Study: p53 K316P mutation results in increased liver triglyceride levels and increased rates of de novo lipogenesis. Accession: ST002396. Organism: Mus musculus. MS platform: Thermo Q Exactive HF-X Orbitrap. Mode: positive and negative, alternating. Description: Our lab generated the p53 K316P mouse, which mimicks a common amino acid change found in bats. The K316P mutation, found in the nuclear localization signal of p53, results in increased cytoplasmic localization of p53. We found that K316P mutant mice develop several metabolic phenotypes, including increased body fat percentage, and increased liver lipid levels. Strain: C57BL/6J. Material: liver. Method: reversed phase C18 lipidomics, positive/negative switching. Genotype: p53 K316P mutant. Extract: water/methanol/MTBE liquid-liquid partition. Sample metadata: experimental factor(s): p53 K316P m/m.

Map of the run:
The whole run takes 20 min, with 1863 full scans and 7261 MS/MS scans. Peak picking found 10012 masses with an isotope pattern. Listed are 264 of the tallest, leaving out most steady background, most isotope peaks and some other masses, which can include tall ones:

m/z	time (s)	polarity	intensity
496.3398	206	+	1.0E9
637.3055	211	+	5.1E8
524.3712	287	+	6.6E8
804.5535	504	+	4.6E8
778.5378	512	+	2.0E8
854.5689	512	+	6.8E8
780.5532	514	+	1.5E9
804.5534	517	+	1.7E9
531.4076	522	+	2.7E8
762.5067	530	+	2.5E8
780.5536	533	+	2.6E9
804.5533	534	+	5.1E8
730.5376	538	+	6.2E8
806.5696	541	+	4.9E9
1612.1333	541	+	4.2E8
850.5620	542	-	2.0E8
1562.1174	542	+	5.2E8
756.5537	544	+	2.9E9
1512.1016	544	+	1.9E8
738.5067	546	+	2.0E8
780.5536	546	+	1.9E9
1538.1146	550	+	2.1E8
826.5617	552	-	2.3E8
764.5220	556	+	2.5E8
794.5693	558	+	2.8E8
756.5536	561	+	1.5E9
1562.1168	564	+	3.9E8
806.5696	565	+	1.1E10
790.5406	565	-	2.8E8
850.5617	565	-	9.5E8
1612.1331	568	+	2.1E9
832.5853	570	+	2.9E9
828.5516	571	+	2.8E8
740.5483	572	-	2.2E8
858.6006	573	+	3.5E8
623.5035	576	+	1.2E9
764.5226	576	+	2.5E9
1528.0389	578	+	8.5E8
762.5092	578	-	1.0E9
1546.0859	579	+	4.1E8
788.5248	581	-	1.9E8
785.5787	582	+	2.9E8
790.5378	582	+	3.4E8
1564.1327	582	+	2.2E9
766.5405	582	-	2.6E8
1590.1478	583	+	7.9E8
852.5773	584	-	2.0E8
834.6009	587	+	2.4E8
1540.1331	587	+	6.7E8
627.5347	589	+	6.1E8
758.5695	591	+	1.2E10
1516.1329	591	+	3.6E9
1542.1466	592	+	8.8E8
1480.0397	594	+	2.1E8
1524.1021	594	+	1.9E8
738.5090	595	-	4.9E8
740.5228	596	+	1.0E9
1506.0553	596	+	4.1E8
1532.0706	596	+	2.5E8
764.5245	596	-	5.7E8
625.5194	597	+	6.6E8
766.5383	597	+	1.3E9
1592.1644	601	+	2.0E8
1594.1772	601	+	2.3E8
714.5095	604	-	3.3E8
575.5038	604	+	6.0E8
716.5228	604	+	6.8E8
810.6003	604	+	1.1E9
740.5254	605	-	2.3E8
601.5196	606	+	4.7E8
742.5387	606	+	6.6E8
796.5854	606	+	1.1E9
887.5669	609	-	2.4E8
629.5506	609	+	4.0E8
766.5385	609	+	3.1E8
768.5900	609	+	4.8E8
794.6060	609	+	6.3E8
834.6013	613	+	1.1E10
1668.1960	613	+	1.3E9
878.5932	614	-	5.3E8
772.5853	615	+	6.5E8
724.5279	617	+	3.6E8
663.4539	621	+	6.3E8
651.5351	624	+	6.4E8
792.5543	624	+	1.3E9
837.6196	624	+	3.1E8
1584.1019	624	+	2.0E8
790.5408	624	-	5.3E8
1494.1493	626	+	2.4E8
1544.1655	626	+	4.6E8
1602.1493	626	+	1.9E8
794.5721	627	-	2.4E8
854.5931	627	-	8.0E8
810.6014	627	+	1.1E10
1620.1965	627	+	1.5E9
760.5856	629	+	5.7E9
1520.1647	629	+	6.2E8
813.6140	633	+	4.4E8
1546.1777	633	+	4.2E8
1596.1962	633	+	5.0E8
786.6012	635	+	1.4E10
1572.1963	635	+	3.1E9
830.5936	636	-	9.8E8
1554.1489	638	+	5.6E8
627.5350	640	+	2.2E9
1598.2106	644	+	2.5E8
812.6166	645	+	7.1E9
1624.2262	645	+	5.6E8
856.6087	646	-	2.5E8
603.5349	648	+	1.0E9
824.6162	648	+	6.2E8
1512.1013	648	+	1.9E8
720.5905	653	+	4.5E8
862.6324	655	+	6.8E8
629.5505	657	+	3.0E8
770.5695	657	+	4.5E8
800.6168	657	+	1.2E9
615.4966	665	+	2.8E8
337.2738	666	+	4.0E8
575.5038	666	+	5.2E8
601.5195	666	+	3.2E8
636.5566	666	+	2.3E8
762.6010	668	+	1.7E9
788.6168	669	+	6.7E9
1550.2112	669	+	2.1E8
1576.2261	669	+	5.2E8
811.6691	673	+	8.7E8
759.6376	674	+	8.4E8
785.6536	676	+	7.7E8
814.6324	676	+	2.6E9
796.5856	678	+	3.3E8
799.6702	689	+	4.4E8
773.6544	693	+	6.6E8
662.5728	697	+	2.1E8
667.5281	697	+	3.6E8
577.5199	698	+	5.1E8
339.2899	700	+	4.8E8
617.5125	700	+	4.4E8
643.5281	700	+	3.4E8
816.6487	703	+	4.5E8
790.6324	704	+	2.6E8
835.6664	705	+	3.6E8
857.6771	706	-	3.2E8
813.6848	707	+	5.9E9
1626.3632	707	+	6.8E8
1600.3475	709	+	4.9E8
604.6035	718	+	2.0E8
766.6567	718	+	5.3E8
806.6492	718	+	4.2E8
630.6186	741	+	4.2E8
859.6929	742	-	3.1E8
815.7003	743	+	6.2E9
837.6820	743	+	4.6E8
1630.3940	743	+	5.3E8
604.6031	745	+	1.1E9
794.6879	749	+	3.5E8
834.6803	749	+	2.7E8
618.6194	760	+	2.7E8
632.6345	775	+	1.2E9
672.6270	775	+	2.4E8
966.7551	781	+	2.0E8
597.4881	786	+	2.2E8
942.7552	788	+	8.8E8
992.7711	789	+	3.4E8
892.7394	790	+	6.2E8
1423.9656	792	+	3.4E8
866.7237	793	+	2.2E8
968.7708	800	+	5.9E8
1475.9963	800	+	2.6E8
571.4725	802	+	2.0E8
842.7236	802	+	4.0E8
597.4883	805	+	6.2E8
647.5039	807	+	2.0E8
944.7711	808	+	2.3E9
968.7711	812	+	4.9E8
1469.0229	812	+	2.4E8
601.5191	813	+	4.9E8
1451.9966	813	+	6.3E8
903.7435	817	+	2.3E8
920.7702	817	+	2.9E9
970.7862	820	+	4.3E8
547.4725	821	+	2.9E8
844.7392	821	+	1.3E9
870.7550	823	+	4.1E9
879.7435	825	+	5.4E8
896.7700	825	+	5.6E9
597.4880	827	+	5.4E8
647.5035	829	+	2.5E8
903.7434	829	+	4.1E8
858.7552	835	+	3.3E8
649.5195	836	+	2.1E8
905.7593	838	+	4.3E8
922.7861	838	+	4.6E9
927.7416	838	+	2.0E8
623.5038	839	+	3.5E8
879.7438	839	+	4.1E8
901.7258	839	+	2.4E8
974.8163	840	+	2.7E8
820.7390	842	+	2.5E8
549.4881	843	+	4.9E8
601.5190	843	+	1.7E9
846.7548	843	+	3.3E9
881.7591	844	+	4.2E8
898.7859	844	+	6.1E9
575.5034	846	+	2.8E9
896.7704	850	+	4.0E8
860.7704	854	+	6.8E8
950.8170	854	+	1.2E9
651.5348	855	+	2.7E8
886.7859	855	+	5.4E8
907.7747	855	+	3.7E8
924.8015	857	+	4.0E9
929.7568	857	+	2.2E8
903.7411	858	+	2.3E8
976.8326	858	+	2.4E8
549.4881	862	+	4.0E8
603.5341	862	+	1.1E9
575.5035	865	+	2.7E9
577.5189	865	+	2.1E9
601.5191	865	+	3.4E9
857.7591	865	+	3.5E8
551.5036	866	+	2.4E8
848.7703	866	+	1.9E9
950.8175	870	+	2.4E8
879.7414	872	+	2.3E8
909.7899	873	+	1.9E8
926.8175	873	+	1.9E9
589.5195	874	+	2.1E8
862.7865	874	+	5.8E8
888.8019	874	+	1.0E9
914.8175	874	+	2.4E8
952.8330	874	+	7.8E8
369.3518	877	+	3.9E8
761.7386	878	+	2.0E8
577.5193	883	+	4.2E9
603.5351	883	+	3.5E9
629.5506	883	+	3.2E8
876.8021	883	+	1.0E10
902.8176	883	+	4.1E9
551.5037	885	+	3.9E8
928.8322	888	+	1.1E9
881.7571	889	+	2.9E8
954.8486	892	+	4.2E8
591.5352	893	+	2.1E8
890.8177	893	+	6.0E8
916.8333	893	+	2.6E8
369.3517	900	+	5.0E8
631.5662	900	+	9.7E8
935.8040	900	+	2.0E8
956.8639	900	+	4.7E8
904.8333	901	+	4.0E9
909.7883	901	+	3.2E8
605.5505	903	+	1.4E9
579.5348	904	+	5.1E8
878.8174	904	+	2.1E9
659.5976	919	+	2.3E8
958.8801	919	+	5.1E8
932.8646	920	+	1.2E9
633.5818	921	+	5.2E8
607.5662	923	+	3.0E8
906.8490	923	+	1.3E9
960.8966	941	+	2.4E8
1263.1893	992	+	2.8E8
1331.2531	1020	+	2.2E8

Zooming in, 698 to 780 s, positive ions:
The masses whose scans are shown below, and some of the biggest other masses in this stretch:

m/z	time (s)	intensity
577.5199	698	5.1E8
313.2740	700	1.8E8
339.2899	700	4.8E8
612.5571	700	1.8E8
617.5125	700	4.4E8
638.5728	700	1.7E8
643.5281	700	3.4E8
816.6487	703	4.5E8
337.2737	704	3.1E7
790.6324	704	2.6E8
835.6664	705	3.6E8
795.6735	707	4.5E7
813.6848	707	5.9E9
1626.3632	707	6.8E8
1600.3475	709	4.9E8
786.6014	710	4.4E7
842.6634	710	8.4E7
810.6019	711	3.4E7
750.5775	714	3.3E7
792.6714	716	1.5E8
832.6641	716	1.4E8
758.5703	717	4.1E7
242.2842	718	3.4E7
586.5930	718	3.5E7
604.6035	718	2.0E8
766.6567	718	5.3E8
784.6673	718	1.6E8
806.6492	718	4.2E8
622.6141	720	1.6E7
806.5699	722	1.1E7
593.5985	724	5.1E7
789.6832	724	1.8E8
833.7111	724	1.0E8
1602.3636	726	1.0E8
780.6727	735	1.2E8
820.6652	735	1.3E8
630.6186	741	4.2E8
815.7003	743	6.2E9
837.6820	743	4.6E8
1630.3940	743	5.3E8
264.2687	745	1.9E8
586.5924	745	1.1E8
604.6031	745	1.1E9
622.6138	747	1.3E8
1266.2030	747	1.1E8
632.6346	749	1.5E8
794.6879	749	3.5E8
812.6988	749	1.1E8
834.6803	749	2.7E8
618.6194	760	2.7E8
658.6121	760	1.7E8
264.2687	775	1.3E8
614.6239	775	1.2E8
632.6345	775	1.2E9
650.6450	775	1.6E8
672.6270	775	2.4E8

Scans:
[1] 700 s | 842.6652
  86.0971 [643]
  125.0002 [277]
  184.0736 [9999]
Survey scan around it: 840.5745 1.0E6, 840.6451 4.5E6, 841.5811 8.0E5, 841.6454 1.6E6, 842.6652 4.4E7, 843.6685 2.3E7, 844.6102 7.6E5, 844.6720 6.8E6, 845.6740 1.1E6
C48H93NO8P+; most likely C48H92NO8P as [M+H]+. No structure assigned.
Assigned peaks: m/z 86.0971 C5H12N+; m/z 184.0736 C5H15NO4P+

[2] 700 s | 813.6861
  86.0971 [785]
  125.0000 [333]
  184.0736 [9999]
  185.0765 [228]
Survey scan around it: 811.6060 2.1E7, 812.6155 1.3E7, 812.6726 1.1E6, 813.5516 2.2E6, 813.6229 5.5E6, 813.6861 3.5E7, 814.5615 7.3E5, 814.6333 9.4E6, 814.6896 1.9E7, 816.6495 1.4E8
sphingomyelin; SM 42:2;O2; C47H93N2O6P; [M+H]+.
Assigned peaks: m/z 86.0971 C5H12N+; m/z 184.0736 C5H15NO4P+

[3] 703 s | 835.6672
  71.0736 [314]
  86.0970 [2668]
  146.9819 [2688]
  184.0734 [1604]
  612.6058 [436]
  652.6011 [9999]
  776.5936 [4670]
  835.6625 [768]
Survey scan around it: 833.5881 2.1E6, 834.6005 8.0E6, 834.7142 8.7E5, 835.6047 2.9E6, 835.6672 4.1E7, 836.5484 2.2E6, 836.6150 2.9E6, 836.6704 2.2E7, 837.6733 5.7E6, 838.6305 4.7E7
Elutes with scan 2, and the two masses fit one molecule, C47H93N2O6P, as [M+H]+ there and [M+Na]+ here. Lipid SM 42:2;O2 (C47H93N2O6P, [M+Na]+); chains and positions are not fixed.
Assigned peaks: m/z 86.0970 C5H12N+; m/z 146.9819 C2H5NaO4P+; m/z 612.6058 C40H79NNaO+; m/z 652.6011 C42H79NNaO2+ (loss of C5H14NO4P); m/z 776.5936 C44H84NNaO6P+ (loss of C3H9N); m/z 835.6625 C47H93N2NaO6P+ (precursor)

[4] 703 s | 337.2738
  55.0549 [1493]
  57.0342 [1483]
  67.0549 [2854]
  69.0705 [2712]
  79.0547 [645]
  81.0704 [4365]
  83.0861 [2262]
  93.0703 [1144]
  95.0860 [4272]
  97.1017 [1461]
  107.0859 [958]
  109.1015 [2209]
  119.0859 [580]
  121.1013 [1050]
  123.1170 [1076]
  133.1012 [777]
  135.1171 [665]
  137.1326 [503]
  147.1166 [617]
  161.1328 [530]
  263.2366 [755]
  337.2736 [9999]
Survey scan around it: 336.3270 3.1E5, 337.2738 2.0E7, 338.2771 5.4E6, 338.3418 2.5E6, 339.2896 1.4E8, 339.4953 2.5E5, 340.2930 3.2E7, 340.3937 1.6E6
The ion is C21H37O3+.
Assigned peaks: m/z 55.0549 C4H7+; m/z 57.0342 C3H5O+; m/z 67.0549 C5H7+; m/z 69.0705 C5H9+; m/z 79.0547 C6H7+; m/z 81.0704 C6H9+; m/z 83.0861 C6H11+; m/z 93.0703 C7H9+; m/z 95.0860 C7H11+; m/z 97.1017 C7H13+; m/z 107.0859 C8H11+; m/z 109.1015 C8H13+; m/z 119.0859 C9H11+; m/z 121.1013 C9H13+; m/z 123.1170 C9H15+; m/z 133.1012 C10H13+; m/z 135.1171 C10H15+; m/z 137.1326 C10H17+; m/z 147.1166 C11H15+ (loss of C10H22O3); m/z 161.1328 C12H17+ (loss of C9H20O3); m/z 337.2736 C21H37O3+ (precursor)

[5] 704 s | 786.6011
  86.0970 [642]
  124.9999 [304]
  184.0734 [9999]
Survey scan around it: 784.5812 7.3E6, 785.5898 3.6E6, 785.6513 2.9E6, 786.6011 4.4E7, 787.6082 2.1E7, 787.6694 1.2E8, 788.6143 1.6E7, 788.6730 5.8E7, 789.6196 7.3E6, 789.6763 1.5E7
phosphatidylcholine; PC 36:2; C44H84NO8P; [M+H]+.
Assigned peaks: m/z 86.0970 C5H12N+; m/z 184.0734 C5H15NO4P+

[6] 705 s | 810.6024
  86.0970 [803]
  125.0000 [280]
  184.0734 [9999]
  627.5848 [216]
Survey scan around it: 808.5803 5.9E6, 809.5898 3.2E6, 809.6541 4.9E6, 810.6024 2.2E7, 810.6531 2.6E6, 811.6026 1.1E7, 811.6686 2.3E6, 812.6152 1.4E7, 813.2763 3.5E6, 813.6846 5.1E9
[M+H]+ of PC 38:4, C46H84NO8P (rule-based lipid annotation).
Assigned peaks: m/z 86.0970 C5H12N+; m/z 184.0734 C5H15NO4P+

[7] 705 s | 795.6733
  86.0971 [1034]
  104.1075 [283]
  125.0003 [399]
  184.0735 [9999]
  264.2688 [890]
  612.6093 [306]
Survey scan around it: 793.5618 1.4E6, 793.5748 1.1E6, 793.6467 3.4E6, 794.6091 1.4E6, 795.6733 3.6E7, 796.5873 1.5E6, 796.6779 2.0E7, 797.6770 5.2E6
Probably SM 42:2;O2, C47H93N2O6P, as [M+H-H2O]+. Another ion of the same compound would help confirm this.
Assigned peaks: m/z 86.0971 C5H12N+; m/z 184.0735 C5H15NO4P+; m/z 264.2688 C18H34N+

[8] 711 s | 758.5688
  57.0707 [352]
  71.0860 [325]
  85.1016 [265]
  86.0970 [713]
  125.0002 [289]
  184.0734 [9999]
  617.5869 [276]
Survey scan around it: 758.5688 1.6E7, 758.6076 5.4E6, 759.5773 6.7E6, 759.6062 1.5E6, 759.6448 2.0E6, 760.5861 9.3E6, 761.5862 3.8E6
Fragments are those of a phosphatidylcholine. Mass fits PC 34:2, C42H80NO8P, as [M+H]+.
Assigned peaks: m/z 86.0970 C5H12N+; m/z 184.0734 C5H15NO4P+

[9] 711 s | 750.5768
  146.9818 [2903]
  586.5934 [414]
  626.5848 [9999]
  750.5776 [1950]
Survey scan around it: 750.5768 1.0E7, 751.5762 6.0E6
Tentative formulas, best first: C42H82NNaO6P+ 0.36.

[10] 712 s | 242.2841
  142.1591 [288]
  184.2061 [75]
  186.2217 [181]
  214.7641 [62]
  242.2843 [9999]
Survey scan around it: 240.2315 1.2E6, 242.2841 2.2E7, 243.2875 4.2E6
Tetrabutylammonium, CCCC[N+](CCCC)(CCCC)CCCC; C16H36N, [M]+. No standard was run. Likely class: Organonitrogen compounds.
Assigned peaks: m/z 142.1591 C9H20N+ (loss of C7H16); m/z 184.2061 C12H26N+ (loss of C4H10); m/z 186.2217 C12H28N+ (loss of C4H8); m/z 242.2843 C16H36N+ (precursor)
Ranked candidates for C16H36N [M]+: Tetrabutylammonium, CCCC[N+](CCCC)(CCCC)CCCC (0.92); not listed (0.08)

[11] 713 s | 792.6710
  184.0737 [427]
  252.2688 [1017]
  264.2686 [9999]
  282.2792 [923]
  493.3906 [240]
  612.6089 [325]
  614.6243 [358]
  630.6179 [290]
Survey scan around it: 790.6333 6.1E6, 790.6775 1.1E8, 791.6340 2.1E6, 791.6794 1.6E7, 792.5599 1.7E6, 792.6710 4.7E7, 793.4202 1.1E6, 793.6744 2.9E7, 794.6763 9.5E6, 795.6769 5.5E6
Probably HexCer 42:2;O2, C48H91NO8, as [M+H-H2O]+.
Assigned peaks: m/z 252.2688 C17H34N+; m/z 264.2686 C18H34N+; m/z 282.2792 C18H36NO+

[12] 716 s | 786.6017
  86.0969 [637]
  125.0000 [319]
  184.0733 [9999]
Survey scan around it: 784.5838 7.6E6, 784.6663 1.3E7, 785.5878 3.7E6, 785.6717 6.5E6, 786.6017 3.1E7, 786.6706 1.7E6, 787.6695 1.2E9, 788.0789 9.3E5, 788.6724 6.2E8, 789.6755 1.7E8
PC 36:2, C44H84NO8P, [M+H]+; phosphatidylcholine by its class-specific fragments.
Assigned peaks: m/z 86.0969 C5H12N+; m/z 184.0733 C5H15NO4P+

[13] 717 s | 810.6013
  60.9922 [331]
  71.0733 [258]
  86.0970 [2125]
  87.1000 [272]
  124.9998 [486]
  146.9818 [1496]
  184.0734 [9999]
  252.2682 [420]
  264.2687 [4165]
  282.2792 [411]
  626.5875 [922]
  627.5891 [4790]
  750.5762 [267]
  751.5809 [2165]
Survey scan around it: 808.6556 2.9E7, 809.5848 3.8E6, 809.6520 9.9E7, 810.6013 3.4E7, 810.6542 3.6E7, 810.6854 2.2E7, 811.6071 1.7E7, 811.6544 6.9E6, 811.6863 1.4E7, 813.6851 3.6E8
C46H85NO8P+; most likely C46H84NO8P as [M+H]+. No structure assigned. Likely class: Glycerophospholipids. The spectrum may be mixed.
Assigned peaks: m/z 86.0970 C5H12N+; m/z 124.9998 C2H6O4P+; m/z 184.0734 C5H15NO4P+; m/z 264.2687 C18H34N+; m/z 282.2792 C18H36NO+; m/z 626.5875 C42H76NO2+ (loss of C4H9O6P)
Ranked candidates for C46H84NO8P [M+H]+: CCCCCC=CCC=CCC=CCC=CCCCCCC(=O)OC(COC(=O)CCCCCCCCCCCCCCCCC)COP(=O)(O)OCCNC (0.05); CCCCCC=CCC=CCC=CCC=CCCCC(=O)OC(COC(=O)CCCCCCCCCCCCCCCCCCC)COP(=O)(O)OCCNC (0.04); not listed (0.91)

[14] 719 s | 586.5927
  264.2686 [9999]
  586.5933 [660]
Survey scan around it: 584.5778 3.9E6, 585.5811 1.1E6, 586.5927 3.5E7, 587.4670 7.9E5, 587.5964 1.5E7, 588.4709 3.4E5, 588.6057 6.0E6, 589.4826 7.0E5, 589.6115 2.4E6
Ion formula probably C40H76NO+.
Assigned peaks: m/z 264.2686 C18H34N+; m/z 586.5933 C40H76NO+ (precursor)
Ranked candidates for C40H75NO [M+H]+: 4-[bis[(9Z,12Z)-octadeca-9,12-dienyl]amino]butan-1-ol, CCCCCC=CCC=CCCCCCCCCN(CCCCO)CCCCCCCCC=CCC=CCCCCC (0.09); CCCCCC=CCC=CCCCCCCCCC(CO)(CCCCCCCCC=CCC=CCCCCC)N(C)C (0.03); not listed (0.88)

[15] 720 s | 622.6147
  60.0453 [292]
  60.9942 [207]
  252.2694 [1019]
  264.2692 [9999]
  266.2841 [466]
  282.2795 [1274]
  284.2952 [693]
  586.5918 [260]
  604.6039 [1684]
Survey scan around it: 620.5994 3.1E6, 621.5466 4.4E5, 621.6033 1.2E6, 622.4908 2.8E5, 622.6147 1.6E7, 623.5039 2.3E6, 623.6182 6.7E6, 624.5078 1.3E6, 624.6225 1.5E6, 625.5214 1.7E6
[M+H]+ of Cer 18:1;O2/22:0, C40H79NO3 (rule-based lipid annotation).
Assigned peaks: m/z 252.2694 C17H34N+; m/z 264.2692 C18H34N+; m/z 266.2841 C18H36N+; m/z 282.2795 C18H36NO+; m/z 284.2952 C18H38NO+; m/z 604.6039 C40H78NO2+ (loss of H2O)

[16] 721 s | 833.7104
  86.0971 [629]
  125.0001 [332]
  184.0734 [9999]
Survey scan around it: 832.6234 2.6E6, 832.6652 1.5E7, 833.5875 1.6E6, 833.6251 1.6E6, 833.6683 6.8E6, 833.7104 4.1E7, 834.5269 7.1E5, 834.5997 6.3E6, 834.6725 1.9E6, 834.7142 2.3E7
Probably SM 42:0;O3, C47H97N2O7P, as [M+H]+. A better scan would help confirm this.
Assigned peaks: m/z 86.0971 C5H12N+; m/z 184.0734 C5H15NO4P+

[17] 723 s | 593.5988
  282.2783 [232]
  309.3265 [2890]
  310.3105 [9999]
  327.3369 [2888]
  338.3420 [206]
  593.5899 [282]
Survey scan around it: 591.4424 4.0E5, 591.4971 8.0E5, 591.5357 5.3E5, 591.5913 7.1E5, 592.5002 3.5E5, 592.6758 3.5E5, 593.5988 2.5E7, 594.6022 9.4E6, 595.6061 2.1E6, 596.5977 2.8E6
[M+H]+ of C38H76N2O2; probably CCCCCCCCCCCCCCCCCC(=O)NCCNC(=O)CCCCCCCCCCCCCCCCC or a near isomer. Likely class: Fatty Acyls.
Assigned peaks: m/z 309.3265 C20H41N2+; m/z 310.3105 C20H40NO+; m/z 327.3369 C20H43N2O+

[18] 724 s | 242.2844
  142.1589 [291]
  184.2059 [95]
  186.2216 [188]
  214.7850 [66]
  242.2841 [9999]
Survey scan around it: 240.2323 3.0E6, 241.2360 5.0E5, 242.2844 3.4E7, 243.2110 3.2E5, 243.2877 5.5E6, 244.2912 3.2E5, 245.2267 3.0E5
[M]+ of C16H36N; a weak lead is Tetrabutylammonium, CCCC[N+](CCCC)(CCCC)CCCC or something close to it. Likely class: Organonitrogen compounds.
Assigned peaks: m/z 142.1589 C9H20N+ (loss of C7H16); m/z 184.2059 C12H26N+ (loss of C4H10); m/z 186.2216 C12H28N+ (loss of C4H8); m/z 242.2841 C16H36N+ (precursor)
Ranked candidates for C16H36N [M]+: Tetrabutylammonium, CCCC[N+](CCCC)(CCCC)CCCC (0.39); not listed (0.61)

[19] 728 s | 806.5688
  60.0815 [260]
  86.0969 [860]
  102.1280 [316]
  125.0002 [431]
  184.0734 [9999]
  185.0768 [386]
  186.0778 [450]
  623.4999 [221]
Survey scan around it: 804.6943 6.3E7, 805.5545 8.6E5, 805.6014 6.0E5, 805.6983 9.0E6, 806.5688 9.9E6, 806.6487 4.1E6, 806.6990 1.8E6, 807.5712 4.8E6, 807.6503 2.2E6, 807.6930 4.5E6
Fragments are those of a phosphatidylcholine. Mass fits PC 38:6, C46H80NO8P, as [M+H]+.
Assigned peaks: m/z 86.0969 C5H12N+; m/z 125.0002 C2H6O4P+; m/z 184.0734 C5H15NO4P+

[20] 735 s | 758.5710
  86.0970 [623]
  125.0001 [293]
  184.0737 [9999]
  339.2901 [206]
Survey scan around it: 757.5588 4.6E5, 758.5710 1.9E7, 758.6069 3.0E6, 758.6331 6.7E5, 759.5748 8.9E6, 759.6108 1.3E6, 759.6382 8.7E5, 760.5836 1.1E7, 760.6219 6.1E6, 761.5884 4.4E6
phosphatidylcholine; PC 34:2; C42H80NO8P; [M+H]+.
Assigned peaks: m/z 86.0970 C5H12N+; m/z 184.0737 C5H15NO4P+

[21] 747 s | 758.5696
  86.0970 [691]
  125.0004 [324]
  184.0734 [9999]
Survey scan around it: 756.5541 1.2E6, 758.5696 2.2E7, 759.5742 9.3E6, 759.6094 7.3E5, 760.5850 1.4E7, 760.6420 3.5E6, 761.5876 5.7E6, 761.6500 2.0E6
Lipid PC 34:2 (C42H80NO8P, [M+H]+); chains and positions are not fixed.
Assigned peaks: m/z 86.0970 C5H12N+; m/z 184.0734 C5H15NO4P+

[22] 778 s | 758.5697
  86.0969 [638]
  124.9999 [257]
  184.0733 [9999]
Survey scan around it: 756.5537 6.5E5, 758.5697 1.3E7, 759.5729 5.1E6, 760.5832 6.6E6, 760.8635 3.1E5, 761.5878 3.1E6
Level 3: PC 34:2 | C42H80NO8P | [M+H]+. Sum composition; the individual chains are not resolved.
Assigned peaks: m/z 86.0969 C5H12N+; m/z 184.0733 C5H15NO4P+

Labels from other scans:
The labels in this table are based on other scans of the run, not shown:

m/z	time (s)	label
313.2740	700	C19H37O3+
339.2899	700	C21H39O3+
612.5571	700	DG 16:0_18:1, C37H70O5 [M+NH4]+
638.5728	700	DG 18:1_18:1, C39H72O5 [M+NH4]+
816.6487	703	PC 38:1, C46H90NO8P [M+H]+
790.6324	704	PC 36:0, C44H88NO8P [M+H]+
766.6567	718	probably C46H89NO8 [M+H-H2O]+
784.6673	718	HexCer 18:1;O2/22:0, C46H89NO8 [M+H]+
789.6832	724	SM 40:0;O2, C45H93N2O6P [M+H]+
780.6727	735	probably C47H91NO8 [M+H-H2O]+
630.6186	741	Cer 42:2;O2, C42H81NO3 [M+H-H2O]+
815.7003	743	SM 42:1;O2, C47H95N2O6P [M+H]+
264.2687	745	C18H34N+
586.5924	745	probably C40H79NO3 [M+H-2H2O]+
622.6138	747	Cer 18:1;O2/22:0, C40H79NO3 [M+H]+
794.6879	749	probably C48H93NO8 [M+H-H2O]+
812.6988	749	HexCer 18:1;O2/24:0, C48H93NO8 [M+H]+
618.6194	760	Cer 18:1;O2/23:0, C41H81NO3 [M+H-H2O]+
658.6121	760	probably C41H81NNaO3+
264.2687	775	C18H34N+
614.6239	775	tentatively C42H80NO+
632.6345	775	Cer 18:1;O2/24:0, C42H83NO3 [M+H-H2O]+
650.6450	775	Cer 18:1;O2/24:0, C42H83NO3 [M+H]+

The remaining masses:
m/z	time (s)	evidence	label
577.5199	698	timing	probably [M+H-H2O]+ of the molecule that gives 612.5571 (DG 16:0_18:1)
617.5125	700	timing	probably [M+Na]+ of the molecule that gives 612.5571 (DG 16:0_18:1)
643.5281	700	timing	probably [M+Na]+ of the molecule that gives 638.5728 (DG 18:1_18:1)
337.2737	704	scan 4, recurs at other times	C21H37O3+ (perhaps background, or a peak's tail)
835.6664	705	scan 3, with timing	probably [M+Na]+ of the molecule that gives 813.6848 (SM 42:2;O2)
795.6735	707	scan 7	likely SM 42:2;O2, C47H93N2O6P [M+H-H2O]+
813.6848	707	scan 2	SM 42:2;O2, C47H93N2O6P [M+H]+
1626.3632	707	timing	probably [2M+H]+ of the molecule that gives 813.6848 (SM 42:2;O2)
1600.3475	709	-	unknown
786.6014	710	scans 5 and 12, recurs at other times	PC 36:2, C44H84NO8P [M+H]+ (perhaps background, or a peak's tail)
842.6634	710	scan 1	probably C48H92NO8P [M+H]+
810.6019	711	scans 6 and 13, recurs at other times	PC 38:4, C46H84NO8P [M+H]+ (perhaps background, or a peak's tail)
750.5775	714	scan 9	unknown
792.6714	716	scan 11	likely HexCer 42:2;O2, C48H91NO8 [M+H-H2O]+
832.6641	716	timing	probably [M+Na]+ of the molecule that gives 792.6714 (likely HexCer 42:2;O2)
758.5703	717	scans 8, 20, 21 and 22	PC 34:2, C42H80NO8P [M+H]+
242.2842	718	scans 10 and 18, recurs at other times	Tetrabutylammonium, C16H36N [M]+, usually a lab contaminant (perhaps background, or a peak's tail)
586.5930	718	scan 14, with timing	probably [M+H-2H2O]+ of the molecule that gives 622.6141 (Cer 18:1;O2/22:0)
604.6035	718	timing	probably [M+H-H2O]+ of the molecule that gives 622.6141 (Cer 18:1;O2/22:0)
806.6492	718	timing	probably [M+Na]+ of the molecule that gives 784.6673 (HexCer 18:1;O2/22:0)
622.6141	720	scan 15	Cer 18:1;O2/22:0, C40H79NO3 [M+H]+
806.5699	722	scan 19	PC 38:6, C46H80NO8P [M+H]+
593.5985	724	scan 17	likely CCCCCCCCCCCCCCCCCC(=O)NCCNC(=O)CCCCCCCCCCCCCCCCC or an isomer, C38H76N2O2 [M+H]+, usually a lab contaminant
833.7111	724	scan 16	likely SM 42:0;O3, C47H97N2O7P [M+H]+
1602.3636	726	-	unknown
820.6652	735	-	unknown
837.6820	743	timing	probably [M+Na]+ of the molecule that gives 815.7003 (SM 42:1;O2)
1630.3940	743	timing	probably [2M+H]+ of the molecule that gives 815.7003 (SM 42:1;O2)
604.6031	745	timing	probably [M+H-H2O]+ of the molecule that gives 622.6138 (Cer 18:1;O2/22:0)
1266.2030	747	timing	probably [2M+Na]+ of the molecule that gives 622.6138 (Cer 18:1;O2/22:0)
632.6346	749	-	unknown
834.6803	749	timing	probably [M+Na]+ of the molecule that gives 812.6988 (HexCer 18:1;O2/24:0)
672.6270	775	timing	probably [M+Na]+ of the molecule that gives 650.6450 (Cer 18:1;O2/24:0)

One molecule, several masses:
- At 700 s, 3 masses probably come from one molecule, DG 16:0_18:1 (C37H70O5): 612.5571 [M+NH4]+, 617.5125 [M+Na]+ and 577.5199 [M+H-H2O]+.
- At 700 s, 2 masses probably come from one molecule, DG 18:1_18:1 (C39H72O5): 638.5728 [M+NH4]+ and 643.5281 [M+Na]+.
- At 707 s, 3 masses probably come from one molecule, SM 42:2;O2 (C47H93N2O6P): 813.6848 [M+H]+, 835.6664 [M+Na]+ and 1626.3632 [2M+H]+.
- At 716 s, 2 masses probably come from one molecule, likely HexCer 42:2;O2 (C48H91NO8): 792.6714 [M+H-H2O]+ and 832.6641 [M+Na]+.
- At 718 s, 2 masses probably come from one molecule, HexCer 18:1;O2/22:0 (C46H89NO8): 784.6673 [M+H]+ and 806.6492 [M+Na]+.
- At 720 s, 3 masses probably come from one molecule, Cer 18:1;O2/22:0 (C40H79NO3): 622.6141 [M+H]+, 604.6035 [M+H-H2O]+ and 586.5930 [M+H-2H2O]+.
- At 743 s, 3 masses probably come from one molecule, SM 42:1;O2 (C47H95N2O6P): 815.7003 [M+H]+, 837.6820 [M+Na]+ and 1630.3940 [2M+H]+.
- At 747 s, 3 masses probably come from one molecule, Cer 18:1;O2/22:0 (C40H79NO3): 622.6138 [M+H]+, 604.6031 [M+H-H2O]+ and 1266.2030 [2M+Na]+.
- At 749 s, 2 masses probably come from one molecule, HexCer 18:1;O2/24:0 (C48H93NO8): 812.6988 [M+H]+ and 834.6803 [M+Na]+.
- At 775 s, 2 masses probably come from one molecule, Cer 18:1;O2/24:0 (C42H83NO3): 650.6450 [M+H]+ and 672.6270 [M+Na]+.